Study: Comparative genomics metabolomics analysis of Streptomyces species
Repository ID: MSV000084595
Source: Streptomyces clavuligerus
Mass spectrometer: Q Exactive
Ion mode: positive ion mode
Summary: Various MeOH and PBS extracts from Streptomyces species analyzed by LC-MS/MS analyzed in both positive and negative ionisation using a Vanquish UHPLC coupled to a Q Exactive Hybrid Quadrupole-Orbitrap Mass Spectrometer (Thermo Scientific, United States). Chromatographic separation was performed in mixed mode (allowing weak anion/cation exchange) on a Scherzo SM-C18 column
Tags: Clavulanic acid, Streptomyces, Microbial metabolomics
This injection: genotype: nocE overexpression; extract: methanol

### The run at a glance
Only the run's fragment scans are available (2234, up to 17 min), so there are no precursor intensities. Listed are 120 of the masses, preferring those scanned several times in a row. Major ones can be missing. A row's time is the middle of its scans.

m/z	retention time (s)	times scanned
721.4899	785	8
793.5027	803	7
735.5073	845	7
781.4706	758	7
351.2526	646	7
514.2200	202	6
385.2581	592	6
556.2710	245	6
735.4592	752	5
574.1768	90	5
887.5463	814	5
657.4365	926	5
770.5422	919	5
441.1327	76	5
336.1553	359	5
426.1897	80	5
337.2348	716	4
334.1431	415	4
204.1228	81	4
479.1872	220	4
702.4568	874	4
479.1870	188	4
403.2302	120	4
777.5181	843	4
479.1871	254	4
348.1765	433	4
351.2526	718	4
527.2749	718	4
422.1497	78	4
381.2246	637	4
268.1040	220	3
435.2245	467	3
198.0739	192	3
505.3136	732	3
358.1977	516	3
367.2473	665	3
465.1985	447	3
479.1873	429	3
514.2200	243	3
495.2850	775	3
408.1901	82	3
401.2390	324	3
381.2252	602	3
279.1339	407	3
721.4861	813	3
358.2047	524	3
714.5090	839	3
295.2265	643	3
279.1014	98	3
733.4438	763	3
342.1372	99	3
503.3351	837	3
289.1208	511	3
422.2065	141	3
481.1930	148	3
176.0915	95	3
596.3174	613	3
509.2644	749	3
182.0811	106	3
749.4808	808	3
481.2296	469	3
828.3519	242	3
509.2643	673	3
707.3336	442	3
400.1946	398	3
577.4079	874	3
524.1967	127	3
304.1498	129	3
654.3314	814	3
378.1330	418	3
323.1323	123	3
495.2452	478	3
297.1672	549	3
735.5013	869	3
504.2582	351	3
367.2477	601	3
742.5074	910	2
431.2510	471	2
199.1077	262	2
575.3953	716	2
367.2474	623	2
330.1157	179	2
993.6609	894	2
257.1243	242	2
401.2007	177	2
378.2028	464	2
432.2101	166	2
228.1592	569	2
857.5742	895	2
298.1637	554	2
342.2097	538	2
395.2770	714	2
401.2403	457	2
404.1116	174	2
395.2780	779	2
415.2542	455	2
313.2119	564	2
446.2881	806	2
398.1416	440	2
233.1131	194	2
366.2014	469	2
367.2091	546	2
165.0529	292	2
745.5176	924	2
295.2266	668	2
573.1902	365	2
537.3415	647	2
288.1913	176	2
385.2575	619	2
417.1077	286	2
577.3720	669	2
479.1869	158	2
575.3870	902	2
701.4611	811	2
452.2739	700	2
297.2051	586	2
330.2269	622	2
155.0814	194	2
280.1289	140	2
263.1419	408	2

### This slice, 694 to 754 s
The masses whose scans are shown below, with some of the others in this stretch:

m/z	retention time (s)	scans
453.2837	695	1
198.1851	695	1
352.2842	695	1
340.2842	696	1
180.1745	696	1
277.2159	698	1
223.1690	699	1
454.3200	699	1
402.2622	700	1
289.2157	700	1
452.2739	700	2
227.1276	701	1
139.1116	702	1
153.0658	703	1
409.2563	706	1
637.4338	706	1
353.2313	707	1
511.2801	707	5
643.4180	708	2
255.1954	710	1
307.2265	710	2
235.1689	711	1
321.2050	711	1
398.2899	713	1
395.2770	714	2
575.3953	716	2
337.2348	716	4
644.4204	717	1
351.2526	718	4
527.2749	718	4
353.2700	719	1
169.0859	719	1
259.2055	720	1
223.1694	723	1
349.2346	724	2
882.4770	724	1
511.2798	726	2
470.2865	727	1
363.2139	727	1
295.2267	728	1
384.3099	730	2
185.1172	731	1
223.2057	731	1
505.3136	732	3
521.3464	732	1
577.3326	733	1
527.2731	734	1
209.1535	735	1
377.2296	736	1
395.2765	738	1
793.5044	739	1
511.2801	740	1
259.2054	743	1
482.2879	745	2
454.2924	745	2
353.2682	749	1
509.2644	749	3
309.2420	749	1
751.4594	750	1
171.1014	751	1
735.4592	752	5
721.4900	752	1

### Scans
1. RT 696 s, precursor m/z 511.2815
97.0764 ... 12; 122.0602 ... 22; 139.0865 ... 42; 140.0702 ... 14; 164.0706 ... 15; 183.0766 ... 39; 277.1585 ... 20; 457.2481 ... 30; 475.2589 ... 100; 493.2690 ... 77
Ion C29H39N2O6+, likely [M+H]+ of C29H38N2O6; structure open. (p = 1.00).
Annotated peaks:
- 97.0764 C5H9N2+
- 122.0602 C7H8NO+
- 139.0865 C7H11N2O+
- 140.0702 C7H10NO2+
- 164.0706 C9H10NO2+
- 183.0766 C8H11N2O3+
- 277.1585 C20H21O+
- 457.2481 C29H33N2O3+ loss of 3 H2O
- 475.2589 C29H35N2O4+ loss of 2 H2O
- 493.2690 C29H37N2O5+ loss of H2O

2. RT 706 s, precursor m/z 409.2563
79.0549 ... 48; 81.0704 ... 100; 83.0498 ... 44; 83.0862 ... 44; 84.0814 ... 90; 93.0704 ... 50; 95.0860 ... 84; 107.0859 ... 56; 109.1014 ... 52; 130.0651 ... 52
Low-mass fragments fit 130.0651 C9H8N+, 109.1014 C8H13+, 107.0859 C8H11+, 95.0860 C7H11+, 93.0704 C7H9+, 84.0814 C5H10N+, 83.0862 C6H11+, 83.0498 C5H7O+, 81.0704 C6H9+, 79.0549 C6H7+. Commonly read as 130.0651 (indole methylene), 84.0814 (lysine or pipecolate immonium), though other structures fit. No confident formula. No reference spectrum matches.

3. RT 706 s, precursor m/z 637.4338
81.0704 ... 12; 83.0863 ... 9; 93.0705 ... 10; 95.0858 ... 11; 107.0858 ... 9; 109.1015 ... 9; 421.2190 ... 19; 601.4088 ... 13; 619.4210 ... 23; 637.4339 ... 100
Low-mass fragments fit 109.1015 C8H13+, 107.0858 C8H11+, 95.0858 C7H11+, 93.0705 C7H9+, 83.0863 C6H11+, 81.0704 C6H9+. No confident formula. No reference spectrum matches.

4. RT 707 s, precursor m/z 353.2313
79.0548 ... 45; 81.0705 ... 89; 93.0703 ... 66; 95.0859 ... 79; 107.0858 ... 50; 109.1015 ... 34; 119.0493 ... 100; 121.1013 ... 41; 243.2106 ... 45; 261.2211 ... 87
Ion formula probably C20H33O5+. (p = 0.64).
Annotated peaks:
- 79.0548 C6H7+
- 81.0705 C6H9+
- 93.0703 C7H9+
- 95.0859 C7H11+
- 107.0858 C8H11+
- 109.1015 C8H13+
- 119.0493 C8H7O+
- 121.1013 C9H13+
- 243.2106 C18H27+
- 261.2211 C18H29O+ loss of C2H4O4

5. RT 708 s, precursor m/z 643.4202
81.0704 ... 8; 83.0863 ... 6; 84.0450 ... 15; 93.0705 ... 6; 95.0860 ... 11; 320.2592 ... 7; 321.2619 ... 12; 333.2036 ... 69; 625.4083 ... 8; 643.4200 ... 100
Low-mass fragments fit 95.0860 C7H11+, 93.0705 C7H9+, 84.0450 C4H6NO+, 83.0863 C6H11+, 81.0704 C6H9+. Commonly read as 84.0450 (glutamate or glutamine fragment), though other structures fit. No confident formula. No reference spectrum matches.

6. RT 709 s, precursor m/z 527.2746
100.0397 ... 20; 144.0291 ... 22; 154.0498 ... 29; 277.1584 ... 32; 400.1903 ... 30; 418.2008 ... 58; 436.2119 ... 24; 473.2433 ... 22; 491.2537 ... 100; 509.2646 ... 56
Ion C29H39N2O7+, likely [M+H]+ of C29H38N2O7; structure open. (p = 0.93).
Annotated peaks:
- 100.0397 C4H6NO2+
- 144.0291 C5H6NO4+
- 154.0498 C7H8NO3+
- 277.1584 C20H21O+
- 400.1903 C26H26NO3+
- 418.2008 C26H28NO4+
- 436.2119 C26H30NO5+ loss of C3H9NO2
- 473.2433 C29H33N2O4+ loss of 3 H2O
- 491.2537 C29H35N2O5+ loss of 2 H2O
- 509.2646 C29H37N2O6+ loss of H2O
Ranked candidates for C29H38N2O7 [M+H]+:
- 10-epi-hydroxymaltophilin, CCC1CC2CC3C4CC=CC(=O)NCCC(O)C5NC(=O)C(=C(O)C=CC4CC(=O)C3C2(O)C1C)C5=O 18%
- none of these 82%

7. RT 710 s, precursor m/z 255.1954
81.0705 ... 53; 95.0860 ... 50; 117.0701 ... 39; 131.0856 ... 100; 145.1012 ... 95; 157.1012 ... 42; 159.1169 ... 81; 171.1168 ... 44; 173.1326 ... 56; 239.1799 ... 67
Ion formula probably C15H27O3+. (p = 0.81).
Annotated peaks:
- 81.0705 C6H9+
- 95.0860 C7H11+
- 117.0701 C9H9+
- 131.0856 C10H11+
- 157.1012 C12H13+
- 159.1169 C12H15+
- 171.1168 C13H15+
- 173.1326 C13H17+

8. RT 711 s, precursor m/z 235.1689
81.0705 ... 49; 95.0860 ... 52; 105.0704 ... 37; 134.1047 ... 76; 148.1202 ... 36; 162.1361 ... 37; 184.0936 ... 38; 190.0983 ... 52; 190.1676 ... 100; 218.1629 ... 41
Ion C15H23O2+, likely [M+H]+ of C15H22O2; structure open. Some main peaks are unassigned, so the spectrum may be mixed.

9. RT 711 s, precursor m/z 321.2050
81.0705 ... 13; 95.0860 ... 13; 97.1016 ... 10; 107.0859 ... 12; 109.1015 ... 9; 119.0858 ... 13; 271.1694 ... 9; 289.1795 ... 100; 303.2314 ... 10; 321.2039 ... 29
Ion C19H29O4+, likely [M+H]+ of C19H28O4; structure open. (p = 0.77).
Annotated peaks:
- 81.0705 C6H9+
- 95.0860 C7H11+
- 97.1016 C7H13+
- 107.0859 C8H11+
- 109.1015 C8H13+
- 119.0858 C9H11+
- 271.1694 C18H23O2+
- 289.1795 C18H25O3+ loss of CH4O
- 321.2039 precursor
Ranked candidates for C19H28O4 [M+H]+:
- CCC1=C(C=CC(=O)CCCCCCCC(=O)OC)CCC1=O 34%
- none of these 66%

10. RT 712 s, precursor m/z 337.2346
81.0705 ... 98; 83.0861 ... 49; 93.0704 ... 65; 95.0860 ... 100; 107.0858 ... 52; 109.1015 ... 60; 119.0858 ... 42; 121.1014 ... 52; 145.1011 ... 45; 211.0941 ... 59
Ion formula probably C18H34NaO4+. The call may need more than this one scan. (p = 0.59).
Annotated peaks:
- 81.0705 C6H9+
- 83.0861 C6H11+
- 93.0704 C7H9+
- 95.0860 C7H11+
- 107.0858 C8H11+
- 109.1015 C8H13+
- 119.0858 C9H11+
- 121.1014 C9H13+
- 145.1011 C11H13+
- 211.0941 C9H16NaO4+

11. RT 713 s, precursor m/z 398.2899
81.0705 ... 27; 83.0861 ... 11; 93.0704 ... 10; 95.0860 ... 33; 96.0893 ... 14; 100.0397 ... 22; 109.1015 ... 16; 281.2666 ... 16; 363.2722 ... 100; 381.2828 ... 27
Ion formula C22H40NO5+; adduct and structure open. This scan alone may not settle the call. Some main peaks are unassigned, so the spectrum may be mixed.

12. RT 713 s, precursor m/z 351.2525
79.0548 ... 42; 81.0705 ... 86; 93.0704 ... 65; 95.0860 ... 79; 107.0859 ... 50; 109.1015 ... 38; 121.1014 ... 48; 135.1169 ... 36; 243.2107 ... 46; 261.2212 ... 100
A weak lead: FA 18:3 ester of lactic acid, C21H34O4, [M+H]+. (p = 0.55).
Annotated peaks:
- 79.0548 C6H7+
- 81.0705 C6H9+
- 93.0704 C7H9+
- 95.0860 C7H11+
- 107.0859 C8H11+
- 109.1015 C8H13+
- 121.1014 C9H13+
- 135.1169 C10H15+
- 243.2107 C18H27+
- 261.2212 C18H29O+ loss of C3H6O3

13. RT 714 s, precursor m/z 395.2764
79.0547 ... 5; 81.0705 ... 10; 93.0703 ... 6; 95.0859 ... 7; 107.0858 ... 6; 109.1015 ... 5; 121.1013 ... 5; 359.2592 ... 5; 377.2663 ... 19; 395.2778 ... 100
Ion formula probably C23H39O5+. (p = 0.64).
Annotated peaks:
- 79.0547 C6H7+
- 81.0705 C6H9+
- 93.0703 C7H9+
- 95.0859 C7H11+
- 107.0858 C8H11+
- 109.1015 C8H13+
- 121.1013 C9H13+
- 359.2592 C23H35O3+ loss of 2 H2O
- 395.2778 precursor

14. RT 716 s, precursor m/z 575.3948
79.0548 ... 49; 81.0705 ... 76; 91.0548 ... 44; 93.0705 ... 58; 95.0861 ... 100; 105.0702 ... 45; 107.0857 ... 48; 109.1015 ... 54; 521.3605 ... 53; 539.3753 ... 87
Losses from the precursor: 2 H2O to 539.3753. Low-mass fragments fit 109.1015 C8H13+, 107.0857 C8H11+, 105.0702 C8H9+, 95.0861 C7H11+, 93.0705 C7H9+, 91.0548 C7H7+, 81.0705 C6H9+, 79.0548 C6H7+. Commonly read as 91.0548 (benzyl or tropylium), though other structures fit. No confident formula. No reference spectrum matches.

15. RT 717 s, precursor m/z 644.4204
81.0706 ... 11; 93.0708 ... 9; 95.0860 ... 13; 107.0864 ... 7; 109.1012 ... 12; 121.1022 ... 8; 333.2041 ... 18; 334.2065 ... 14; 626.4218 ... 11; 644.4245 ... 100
Low-mass fragments fit 109.1012 C8H13+, 95.0860 C7H11+, 81.0706 C6H9+. No confident formula. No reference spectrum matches.

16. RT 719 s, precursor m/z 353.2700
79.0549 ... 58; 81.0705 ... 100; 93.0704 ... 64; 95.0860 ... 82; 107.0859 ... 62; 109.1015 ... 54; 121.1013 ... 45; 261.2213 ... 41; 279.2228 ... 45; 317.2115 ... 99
Low-mass fragments fit 121.1013 C9H13+, 109.1015 C8H13+, 107.0859 C8H11+, 95.0860 C7H11+, 93.0704 C7H9+, 81.0705 C6H9+, 79.0549 C6H7+. No confident formula. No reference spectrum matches.

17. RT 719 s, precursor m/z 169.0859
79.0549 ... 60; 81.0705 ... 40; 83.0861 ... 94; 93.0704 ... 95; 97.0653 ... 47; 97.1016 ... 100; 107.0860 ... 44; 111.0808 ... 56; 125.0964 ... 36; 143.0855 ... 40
Ion formula C9H13O3+; adduct and structure open. (p = 0.99).
Annotated peaks:
- 79.0549 C6H7+ loss of C3H6O3
- 81.0705 C6H9+ loss of C3H4O3
- 83.0861 C6H11+ loss of C3H2O3
- 93.0704 C7H9+ loss of C2H4O3
- 97.0653 C6H9O+ loss of C3H4O2
- 97.1016 C7H13+ loss of C2O3
- 107.0860 C8H11+ loss of CH2O3
- 111.0808 C7H11O+ loss of C2H2O2
- 125.0964 C8H13O+ loss of CO2

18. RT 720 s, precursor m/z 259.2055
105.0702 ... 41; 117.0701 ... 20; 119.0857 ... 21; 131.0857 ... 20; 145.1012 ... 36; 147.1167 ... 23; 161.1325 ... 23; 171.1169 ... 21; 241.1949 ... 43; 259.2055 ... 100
Ion formula C18H27O+; adduct and structure open. (p = 1.00).
Annotated peaks:
- 105.0702 C8H9+
- 117.0701 C9H9+
- 119.0857 C9H11+
- 131.0857 C10H11+
- 145.1012 C11H13+
- 147.1167 C11H15+
- 161.1325 C12H17+ loss of C6H10O
- 171.1169 C13H15+ loss of C5H12O
- 241.1949 C18H25+ loss of H2O
- 259.2055 precursor

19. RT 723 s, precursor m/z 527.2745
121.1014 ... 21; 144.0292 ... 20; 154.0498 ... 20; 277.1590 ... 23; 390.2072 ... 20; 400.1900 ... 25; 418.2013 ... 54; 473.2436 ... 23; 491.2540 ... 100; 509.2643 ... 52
Ion C29H39N2O7+, likely [M+H]+ of C29H38N2O7; structure open. (p = 0.93).
Annotated peaks:
- 121.1014 C9H13+
- 144.0292 C5H6NO4+
- 154.0498 C7H8NO3+
- 277.1590 C20H21O+
- 390.2072 C25H28NO3+
- 400.1900 C26H26NO3+
- 418.2013 C26H28NO4+
- 473.2436 C29H33N2O4+ loss of 3 H2O
- 491.2540 C29H35N2O5+ loss of 2 H2O
- 509.2643 C29H37N2O6+ loss of H2O
Ranked candidates for C29H38N2O7 [M+H]+:
- 10-epi-hydroxymaltophilin, CCC1CC2CC3C4CC=CC(=O)NCCC(O)C5NC(=O)C(=C(O)C=CC4CC(=O)C3C2(O)C1C)C5=O 18%
- none of these 82%

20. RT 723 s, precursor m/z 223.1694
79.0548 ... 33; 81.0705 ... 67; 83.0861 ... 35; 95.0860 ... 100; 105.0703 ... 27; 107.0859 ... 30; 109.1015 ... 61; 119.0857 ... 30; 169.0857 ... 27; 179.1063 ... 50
Ion formula C14H23O2+; adduct and structure open. (p = 1.00).
Annotated peaks:
- 79.0548 C6H7+
- 81.0705 C6H9+
- 83.0861 C6H11+
- 95.0860 C7H11+
- 105.0703 C8H9+
- 107.0859 C8H11+
- 109.1015 C8H13+
- 119.0857 C9H11+
- 179.1063 C11H15O2+ loss of C3H8
Ranked candidates for C14H22O2 [M+H]+:
- 2,5-Di-tert-butylhydroquinone, CC(C)(C)c1cc(O)c(C(C)(C)C)cc1O 40%
- 2,6-Di-tert-butylhydroquinone, CC(C)(C)c1cc(O)cc(C(C)(C)C)c1O 5%
- 3,5,7-trimethyladamantane-1-carboxylic acid, CC12CC3(C)CC(C)(C1)CC(C(=O)O)(C2)C3 4%
- none of these 51%

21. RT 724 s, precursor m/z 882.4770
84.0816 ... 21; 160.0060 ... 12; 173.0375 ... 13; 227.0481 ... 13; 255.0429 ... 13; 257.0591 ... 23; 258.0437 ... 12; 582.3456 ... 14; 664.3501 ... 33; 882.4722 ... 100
No confident formula. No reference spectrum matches.

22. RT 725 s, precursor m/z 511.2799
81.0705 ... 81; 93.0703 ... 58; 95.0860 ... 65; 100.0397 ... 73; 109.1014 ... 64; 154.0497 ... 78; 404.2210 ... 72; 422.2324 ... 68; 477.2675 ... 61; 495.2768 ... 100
Ion C29H39N2O6+, likely [M+H]+ of C29H38N2O6; structure open. This scan alone may not settle the call. (p = 0.75).
Annotated peaks:
- 81.0705 C6H9+
- 93.0703 C7H9+
- 95.0860 C7H11+
- 100.0397 C4H6NO2+
- 109.1014 C8H13+
- 154.0497 C7H8NO3+
- 404.2210 C23H32O6+•
- 422.2324 C26H32NO4+ loss of C3H7NO2
Ranked candidates for C29H38N2O6 [M+H]+:
- Maltophilin, CCC1CC2CC3C4CC=CC(=O)NCCC(O)C5NC(=O)C(=C(O)C=CC4CC(=O)C3C2C1C)C5=O 28%
- 10-epi-FI-2, CCC1CC2CC3C4CC=CC(=O)NCCCC5NC(=O)C(=C(O)C=CC4CC(=O)C3C2(O)C1C)C5=O 9%
- none of these 63%

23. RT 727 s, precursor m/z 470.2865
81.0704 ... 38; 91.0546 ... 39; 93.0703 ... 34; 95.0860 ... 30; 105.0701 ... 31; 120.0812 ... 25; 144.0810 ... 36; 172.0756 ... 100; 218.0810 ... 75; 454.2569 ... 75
Low-mass fragments fit 144.0810 C10H10N+, 120.0812 C8H10N+, 105.0701 C8H9+, 95.0860 C7H11+, 93.0703 C7H9+, 91.0546 C7H7+, 81.0704 C6H9+. Commonly read as 120.0812 (phenylalanine immonium), 91.0546 (benzyl or tropylium), though other structures fit. Formula candidates: C21H45NO8P+ 0.11. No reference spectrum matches.

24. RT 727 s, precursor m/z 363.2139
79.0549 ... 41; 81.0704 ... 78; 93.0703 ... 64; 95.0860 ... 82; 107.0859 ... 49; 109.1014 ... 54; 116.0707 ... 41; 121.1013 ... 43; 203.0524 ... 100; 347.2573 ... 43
Ion formula C19H32NaO5+; adduct and structure open. Another ion of the same compound would help confirm this. (p = 0.95).
Annotated peaks:
- 79.0549 C6H7+
- 81.0704 C6H9+
- 93.0703 C7H9+
- 95.0860 C7H11+
- 107.0859 C8H11+
- 109.1014 C8H13+
- 121.1013 C9H13+

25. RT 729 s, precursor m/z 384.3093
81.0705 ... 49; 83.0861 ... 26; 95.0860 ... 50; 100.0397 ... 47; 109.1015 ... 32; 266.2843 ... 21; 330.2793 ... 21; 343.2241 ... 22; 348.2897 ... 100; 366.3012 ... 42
Ion formula C22H42NO4+; adduct and structure open. (p = 0.99).
Annotated peaks:
- 81.0705 C6H9+
- 83.0861 C6H11+
- 95.0860 C7H11+
- 100.0397 C4H6NO2+
- 109.1015 C8H13+
- 266.2843 C18H36N+
- 330.2793 C22H36NO+ loss of 3 H2O
- 348.2897 C22H38NO2+ loss of 2 H2O
- 366.3012 C22H40NO3+ loss of H2O

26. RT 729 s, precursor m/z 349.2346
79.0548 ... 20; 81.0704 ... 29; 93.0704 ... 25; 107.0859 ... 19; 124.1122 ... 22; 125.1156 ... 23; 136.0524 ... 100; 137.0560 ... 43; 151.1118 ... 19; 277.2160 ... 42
Ion formula probably C19H34NaO4+. Another ion of the same compound would help confirm this. (p = 0.58).
Annotated peaks:
- 79.0548 C6H7+
- 81.0704 C6H9+
- 93.0704 C7H9+
- 107.0859 C8H11+
- 136.0524 C8H8O2+•
- 151.1118 C10H15O+
- 277.2160 C18H29O2+

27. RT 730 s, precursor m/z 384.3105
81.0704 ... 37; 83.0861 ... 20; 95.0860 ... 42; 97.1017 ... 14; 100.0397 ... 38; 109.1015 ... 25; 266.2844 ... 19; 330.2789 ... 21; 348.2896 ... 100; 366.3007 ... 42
Ion formula C22H42NO4+; adduct and structure open. (p = 0.99).
Annotated peaks:
- 81.0704 C6H9+
- 83.0861 C6H11+
- 95.0860 C7H11+
- 97.1017 C7H13+
- 100.0397 C4H6NO2+
- 109.1015 C8H13+
- 266.2844 C18H36N+
- 330.2789 C22H36NO+ loss of 3 H2O
- 348.2896 C22H38NO2+ loss of 2 H2O
- 366.3007 C22H40NO3+ loss of H2O

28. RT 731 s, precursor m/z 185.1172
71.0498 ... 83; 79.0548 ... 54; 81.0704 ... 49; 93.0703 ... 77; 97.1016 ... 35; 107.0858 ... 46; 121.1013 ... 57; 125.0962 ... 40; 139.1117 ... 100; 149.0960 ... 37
Ion C10H17O3+, likely [M+H]+ of C10H16O3; structure open. (p = 0.83).
Annotated peaks:
- 71.0498 C4H7O+
- 79.0548 C6H7+
- 81.0704 C6H9+
- 93.0703 C7H9+ loss of C3H8O3
- 97.1016 C7H13+ loss of C3H4O3
- 107.0858 C8H11+ loss of C2H6O3
- 121.1013 C9H13+ loss of CH2O2 + H2O
- 125.0962 C8H13O+ loss of C2H4O2
- 139.1117 C9H15O+ loss of CH2O2
- 149.0960 C10H13O+ loss of 2 H2O

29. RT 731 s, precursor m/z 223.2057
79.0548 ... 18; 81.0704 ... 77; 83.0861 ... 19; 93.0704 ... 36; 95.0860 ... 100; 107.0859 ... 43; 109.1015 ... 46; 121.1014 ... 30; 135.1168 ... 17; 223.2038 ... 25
Ion formula C15H27O+; adduct and structure open. (p = 1.00).
Annotated peaks:
- 79.0548 C6H7+
- 81.0704 C6H9+
- 83.0861 C6H11+
- 93.0704 C7H9+
- 95.0860 C7H11+
- 107.0859 C8H11+
- 109.1015 C8H13+
- 121.1014 C9H13+
- 135.1168 C10H15+ loss of C5H12O
- 223.2038 precursor
Ranked candidates for C15H26O [M+H]+:
- nerolidol, C=CC(C)(O)CCC=C(C)CCC=C(C)C 11%
- Bisabolol, CC(C)=CCCC(C)(O)C1CC=C(C)CC1 9%
- none of these 80%

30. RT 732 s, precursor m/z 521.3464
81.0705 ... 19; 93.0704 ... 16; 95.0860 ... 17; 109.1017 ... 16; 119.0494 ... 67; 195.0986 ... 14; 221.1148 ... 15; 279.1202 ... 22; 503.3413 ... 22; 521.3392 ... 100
Low-mass fragments fit 109.1017 C8H13+, 95.0860 C7H11+, 93.0704 C7H9+, 81.0705 C6H9+. No confident formula. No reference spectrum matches.

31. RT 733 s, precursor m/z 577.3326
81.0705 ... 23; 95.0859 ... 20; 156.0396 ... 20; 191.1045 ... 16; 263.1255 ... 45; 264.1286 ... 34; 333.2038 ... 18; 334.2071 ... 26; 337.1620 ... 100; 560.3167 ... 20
Low-mass fragments fit 95.0859 C7H11+, 81.0705 C6H9+. No confident formula. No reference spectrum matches.

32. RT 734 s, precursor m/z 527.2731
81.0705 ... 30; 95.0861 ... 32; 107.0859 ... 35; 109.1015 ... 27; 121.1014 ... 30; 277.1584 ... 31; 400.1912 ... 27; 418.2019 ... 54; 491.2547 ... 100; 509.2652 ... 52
Ion C29H39N2O7+, likely [M+H]+ of C29H38N2O7; structure open. (p = 0.90).
Annotated peaks:
- 81.0705 C6H9+
- 95.0861 C7H11+
- 107.0859 C8H11+
- 109.1015 C8H13+
- 121.1014 C9H13+
- 277.1584 C20H21O+
- 400.1912 C26H26NO3+
- 418.2019 C26H28NO4+
- 491.2547 C29H35N2O5+ loss of 2 H2O
- 509.2652 C29H37N2O6+ loss of H2O
Ranked candidates for C29H38N2O7 [M+H]+:
- 10-epi-hydroxymaltophilin, CCC1CC2CC3C4CC=CC(=O)NCCC(O)C5NC(=O)C(=C(O)C=CC4CC(=O)C3C2(O)C1C)C5=O 17%
- none of these 83%

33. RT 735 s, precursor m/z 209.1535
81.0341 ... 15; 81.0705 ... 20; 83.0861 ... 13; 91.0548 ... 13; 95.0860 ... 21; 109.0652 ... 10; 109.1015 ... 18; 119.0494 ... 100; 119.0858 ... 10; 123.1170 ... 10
Ion formula C13H21O2+; adduct and structure open. (p = 0.99).
Annotated peaks:
- 81.0341 C5H5O+
- 81.0705 C6H9+
- 83.0861 C6H11+
- 91.0548 C7H7+
- 95.0860 C7H11+
- 109.0652 C7H9O+
- 109.1015 C8H13+
- 119.0858 C9H11+ loss of C4H10O2
- 123.1170 C9H15+ loss of C4H6O2

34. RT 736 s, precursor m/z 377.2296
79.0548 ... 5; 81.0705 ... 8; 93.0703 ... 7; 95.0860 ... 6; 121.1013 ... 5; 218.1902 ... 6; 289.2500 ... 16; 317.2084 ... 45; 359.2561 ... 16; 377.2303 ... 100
Ion C20H34NaO5+, likely [M+Na]+ of C20H34O5; structure open. (p = 0.77).
Annotated peaks:
- 79.0548 C6H7+
- 81.0705 C6H9+
- 93.0703 C7H9+
- 95.0860 C7H11+
- 121.1013 C9H13+
- 289.2500 C18H34NaO+ loss of C2O4
- 317.2084 C18H30NaO3+ loss of C2H4O2
- 377.2303 precursor

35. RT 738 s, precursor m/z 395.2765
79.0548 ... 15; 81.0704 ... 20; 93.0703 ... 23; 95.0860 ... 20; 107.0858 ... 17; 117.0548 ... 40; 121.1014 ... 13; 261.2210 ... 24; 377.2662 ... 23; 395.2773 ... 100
Ion formula probably C19H35N6O3+. Another ion of the same compound would help confirm this. (p = 0.83).
Annotated peaks:
- 79.0548 C6H7+
- 81.0704 C6H9+
- 93.0703 C7H9+
- 95.0860 C7H11+
- 107.0858 C8H11+
- 117.0548 C5H9O3+
- 121.1014 C9H13+
- 377.2662 C19H33N6O2+ loss of H2O
- 395.2773 precursor

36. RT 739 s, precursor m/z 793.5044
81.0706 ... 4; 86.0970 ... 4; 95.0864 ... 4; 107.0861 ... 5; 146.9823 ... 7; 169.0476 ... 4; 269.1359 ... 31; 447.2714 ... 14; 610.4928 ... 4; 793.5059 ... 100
Low-mass fragments fit 107.0861 C8H11+, 86.0970 C5H12N+, 81.0706 C6H9+. No confident formula. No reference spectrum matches.

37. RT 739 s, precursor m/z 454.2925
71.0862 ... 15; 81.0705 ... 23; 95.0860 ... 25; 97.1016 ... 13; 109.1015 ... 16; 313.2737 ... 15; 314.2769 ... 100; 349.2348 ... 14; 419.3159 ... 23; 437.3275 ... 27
Ion formula probably C21H45NO7P+.

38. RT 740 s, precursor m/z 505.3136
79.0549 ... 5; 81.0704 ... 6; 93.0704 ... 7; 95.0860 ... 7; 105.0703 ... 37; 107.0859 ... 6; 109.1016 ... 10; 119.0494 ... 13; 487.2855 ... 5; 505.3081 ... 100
Low-mass fragments fit 109.1016 C8H13+, 107.0859 C8H11+, 105.0703 C8H9+, 95.0860 C7H11+, 93.0704 C7H9+, 81.0704 C6H9+, 79.0549 C6H7+. Formula candidates: C27H46NaO7+ 0.26. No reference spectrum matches.

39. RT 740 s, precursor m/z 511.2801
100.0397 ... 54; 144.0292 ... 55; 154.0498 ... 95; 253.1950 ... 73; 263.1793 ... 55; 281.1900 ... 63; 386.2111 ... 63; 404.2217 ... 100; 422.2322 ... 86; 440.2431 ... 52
Ion C29H39N2O6+, likely [M+H]+ of C29H38N2O6; structure open. (p = 0.79).
Annotated peaks:
- 100.0397 C4H6NO2+
- 144.0292 C5H6NO4+
- 154.0498 C7H8NO3+
- 253.1950 C19H25+
- 263.1793 C20H23+
- 281.1900 C20H25O+
- 386.2111 C26H28NO2+
- 404.2217 C26H30NO3+
- 422.2322 C26H32NO4+ loss of C3H7NO2
- 440.2431 C26H34NO5+ loss of C3H5NO

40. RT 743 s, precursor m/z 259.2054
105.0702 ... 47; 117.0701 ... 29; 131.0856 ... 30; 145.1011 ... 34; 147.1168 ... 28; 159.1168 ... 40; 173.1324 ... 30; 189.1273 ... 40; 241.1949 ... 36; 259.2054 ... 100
Ion formula C18H27O+; adduct and structure open. (p = 1.00). Likely class: Fatty Acyls.
Annotated peaks:
- 105.0702 C8H9+
- 117.0701 C9H9+
- 131.0856 C10H11+
- 145.1011 C11H13+
- 147.1168 C11H15+
- 159.1168 C12H15+
- 173.1324 C13H17+ loss of C5H10O
- 189.1273 C13H17O+ loss of C5H10
- 241.1949 C18H25+ loss of H2O
- 259.2054 precursor

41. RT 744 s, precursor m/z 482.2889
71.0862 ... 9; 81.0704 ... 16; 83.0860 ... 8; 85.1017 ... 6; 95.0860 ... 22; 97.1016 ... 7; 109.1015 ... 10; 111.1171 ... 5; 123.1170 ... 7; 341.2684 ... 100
Ion formula C22H45NO8P+; adduct and structure open. (p = 1.00). Likely class: Glycerophospholipids.
Annotated peaks:
- 71.0862 C5H11+
- 81.0704 C6H9+
- 83.0860 C6H11+
- 85.1017 C6H13+
- 95.0860 C7H11+
- 97.1016 C7H13+
- 109.1015 C8H13+
- 111.1171 C8H15+
- 123.1170 C9H15+
- 341.2684 C20H37O4+

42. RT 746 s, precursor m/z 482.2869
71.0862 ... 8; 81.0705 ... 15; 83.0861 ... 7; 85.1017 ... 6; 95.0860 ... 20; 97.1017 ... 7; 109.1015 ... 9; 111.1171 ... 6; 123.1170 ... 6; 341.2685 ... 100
Ion formula C22H45NO8P+; adduct and structure open. (p = 1.00).
Annotated peaks:
- 71.0862 C5H11+
- 81.0705 C6H9+
- 83.0861 C6H11+
- 85.1017 C6H13+
- 95.0860 C7H11+
- 97.1017 C7H13+
- 109.1015 C8H13+
- 111.1171 C8H15+
- 123.1170 C9H15+
- 341.2685 C20H37O4+

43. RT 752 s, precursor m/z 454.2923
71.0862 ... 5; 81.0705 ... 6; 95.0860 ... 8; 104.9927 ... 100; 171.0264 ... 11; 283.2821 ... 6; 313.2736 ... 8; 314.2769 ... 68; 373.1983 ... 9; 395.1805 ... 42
Ion formula probably C21H45NO7P+. Some main peaks are unassigned, so the spectrum may be mixed.

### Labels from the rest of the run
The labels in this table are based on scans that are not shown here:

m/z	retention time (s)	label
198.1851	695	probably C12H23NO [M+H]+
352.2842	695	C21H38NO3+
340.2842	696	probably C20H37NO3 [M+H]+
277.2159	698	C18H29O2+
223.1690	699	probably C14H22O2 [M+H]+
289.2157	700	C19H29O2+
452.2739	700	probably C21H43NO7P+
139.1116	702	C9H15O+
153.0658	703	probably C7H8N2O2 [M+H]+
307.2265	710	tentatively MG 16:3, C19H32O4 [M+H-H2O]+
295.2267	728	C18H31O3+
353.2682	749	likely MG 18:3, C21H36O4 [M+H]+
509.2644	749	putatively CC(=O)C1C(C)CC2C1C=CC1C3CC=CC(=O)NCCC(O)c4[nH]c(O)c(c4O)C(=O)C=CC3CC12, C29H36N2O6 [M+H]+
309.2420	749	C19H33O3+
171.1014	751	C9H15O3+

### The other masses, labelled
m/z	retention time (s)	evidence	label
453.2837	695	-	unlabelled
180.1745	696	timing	probably [M+H-H2O]+ of the molecule that gives 198.1851 (C12H23NO)
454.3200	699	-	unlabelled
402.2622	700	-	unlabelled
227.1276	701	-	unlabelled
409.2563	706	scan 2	unlabelled
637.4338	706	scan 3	unlabelled
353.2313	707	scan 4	tentatively C20H33O5+
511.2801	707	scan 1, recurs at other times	probably C29H38N2O6 [M+H]+ (perhaps background, or a peak's tail)
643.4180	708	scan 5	unlabelled
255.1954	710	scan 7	tentatively C15H27O3+
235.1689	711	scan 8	probably C15H22O2 [M+H]+ (the spectrum may be mixed)
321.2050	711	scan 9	probably C19H28O4 [M+H]+
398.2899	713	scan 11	probably C22H40NO5+ (the spectrum may be mixed)
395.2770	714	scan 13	tentatively C23H39O5+
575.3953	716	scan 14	unlabelled
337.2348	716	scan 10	tentatively C18H34NaO4+
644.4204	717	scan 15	unlabelled
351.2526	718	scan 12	tentatively FA 18:3 ester of lactic acid, C21H34O4 [M+H]+
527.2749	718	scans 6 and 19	probably C29H38N2O7 [M+H]+
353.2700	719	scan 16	unlabelled
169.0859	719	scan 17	C9H13O3+
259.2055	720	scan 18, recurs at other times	C18H27O+ (perhaps background, or a peak's tail)
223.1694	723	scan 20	C14H23O2+
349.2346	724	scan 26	tentatively C19H34NaO4+
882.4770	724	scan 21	unlabelled
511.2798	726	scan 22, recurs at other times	probably C29H38N2O6 [M+H]+ (perhaps background, or a peak's tail)
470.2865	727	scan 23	unlabelled
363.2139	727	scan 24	probably C19H32NaO5+
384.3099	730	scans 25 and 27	C22H42NO4+
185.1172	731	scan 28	probably C10H16O3 [M+H]+
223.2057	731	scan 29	C15H27O+
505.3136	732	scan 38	unlabelled
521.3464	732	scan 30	unlabelled
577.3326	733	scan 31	unlabelled
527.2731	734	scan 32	probably C29H38N2O7 [M+H]+
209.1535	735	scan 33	C13H21O2+
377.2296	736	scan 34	probably C20H34O5 [M+Na]+
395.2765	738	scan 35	tentatively C19H35N6O3+
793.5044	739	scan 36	unlabelled
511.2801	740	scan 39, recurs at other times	probably C29H38N2O6 [M+H]+ (perhaps background, or a peak's tail)
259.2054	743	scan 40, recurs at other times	C18H27O+ (perhaps background, or a peak's tail)
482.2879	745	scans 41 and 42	C22H45NO8P+
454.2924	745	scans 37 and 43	tentatively C21H45NO7P+
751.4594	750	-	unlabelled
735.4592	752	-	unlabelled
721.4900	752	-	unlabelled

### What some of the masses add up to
- At 695 s, 2 masses probably come from one molecule, C12H23NO: 198.1851 [M+H]+ and 180.1745 [M+H-H2O]+.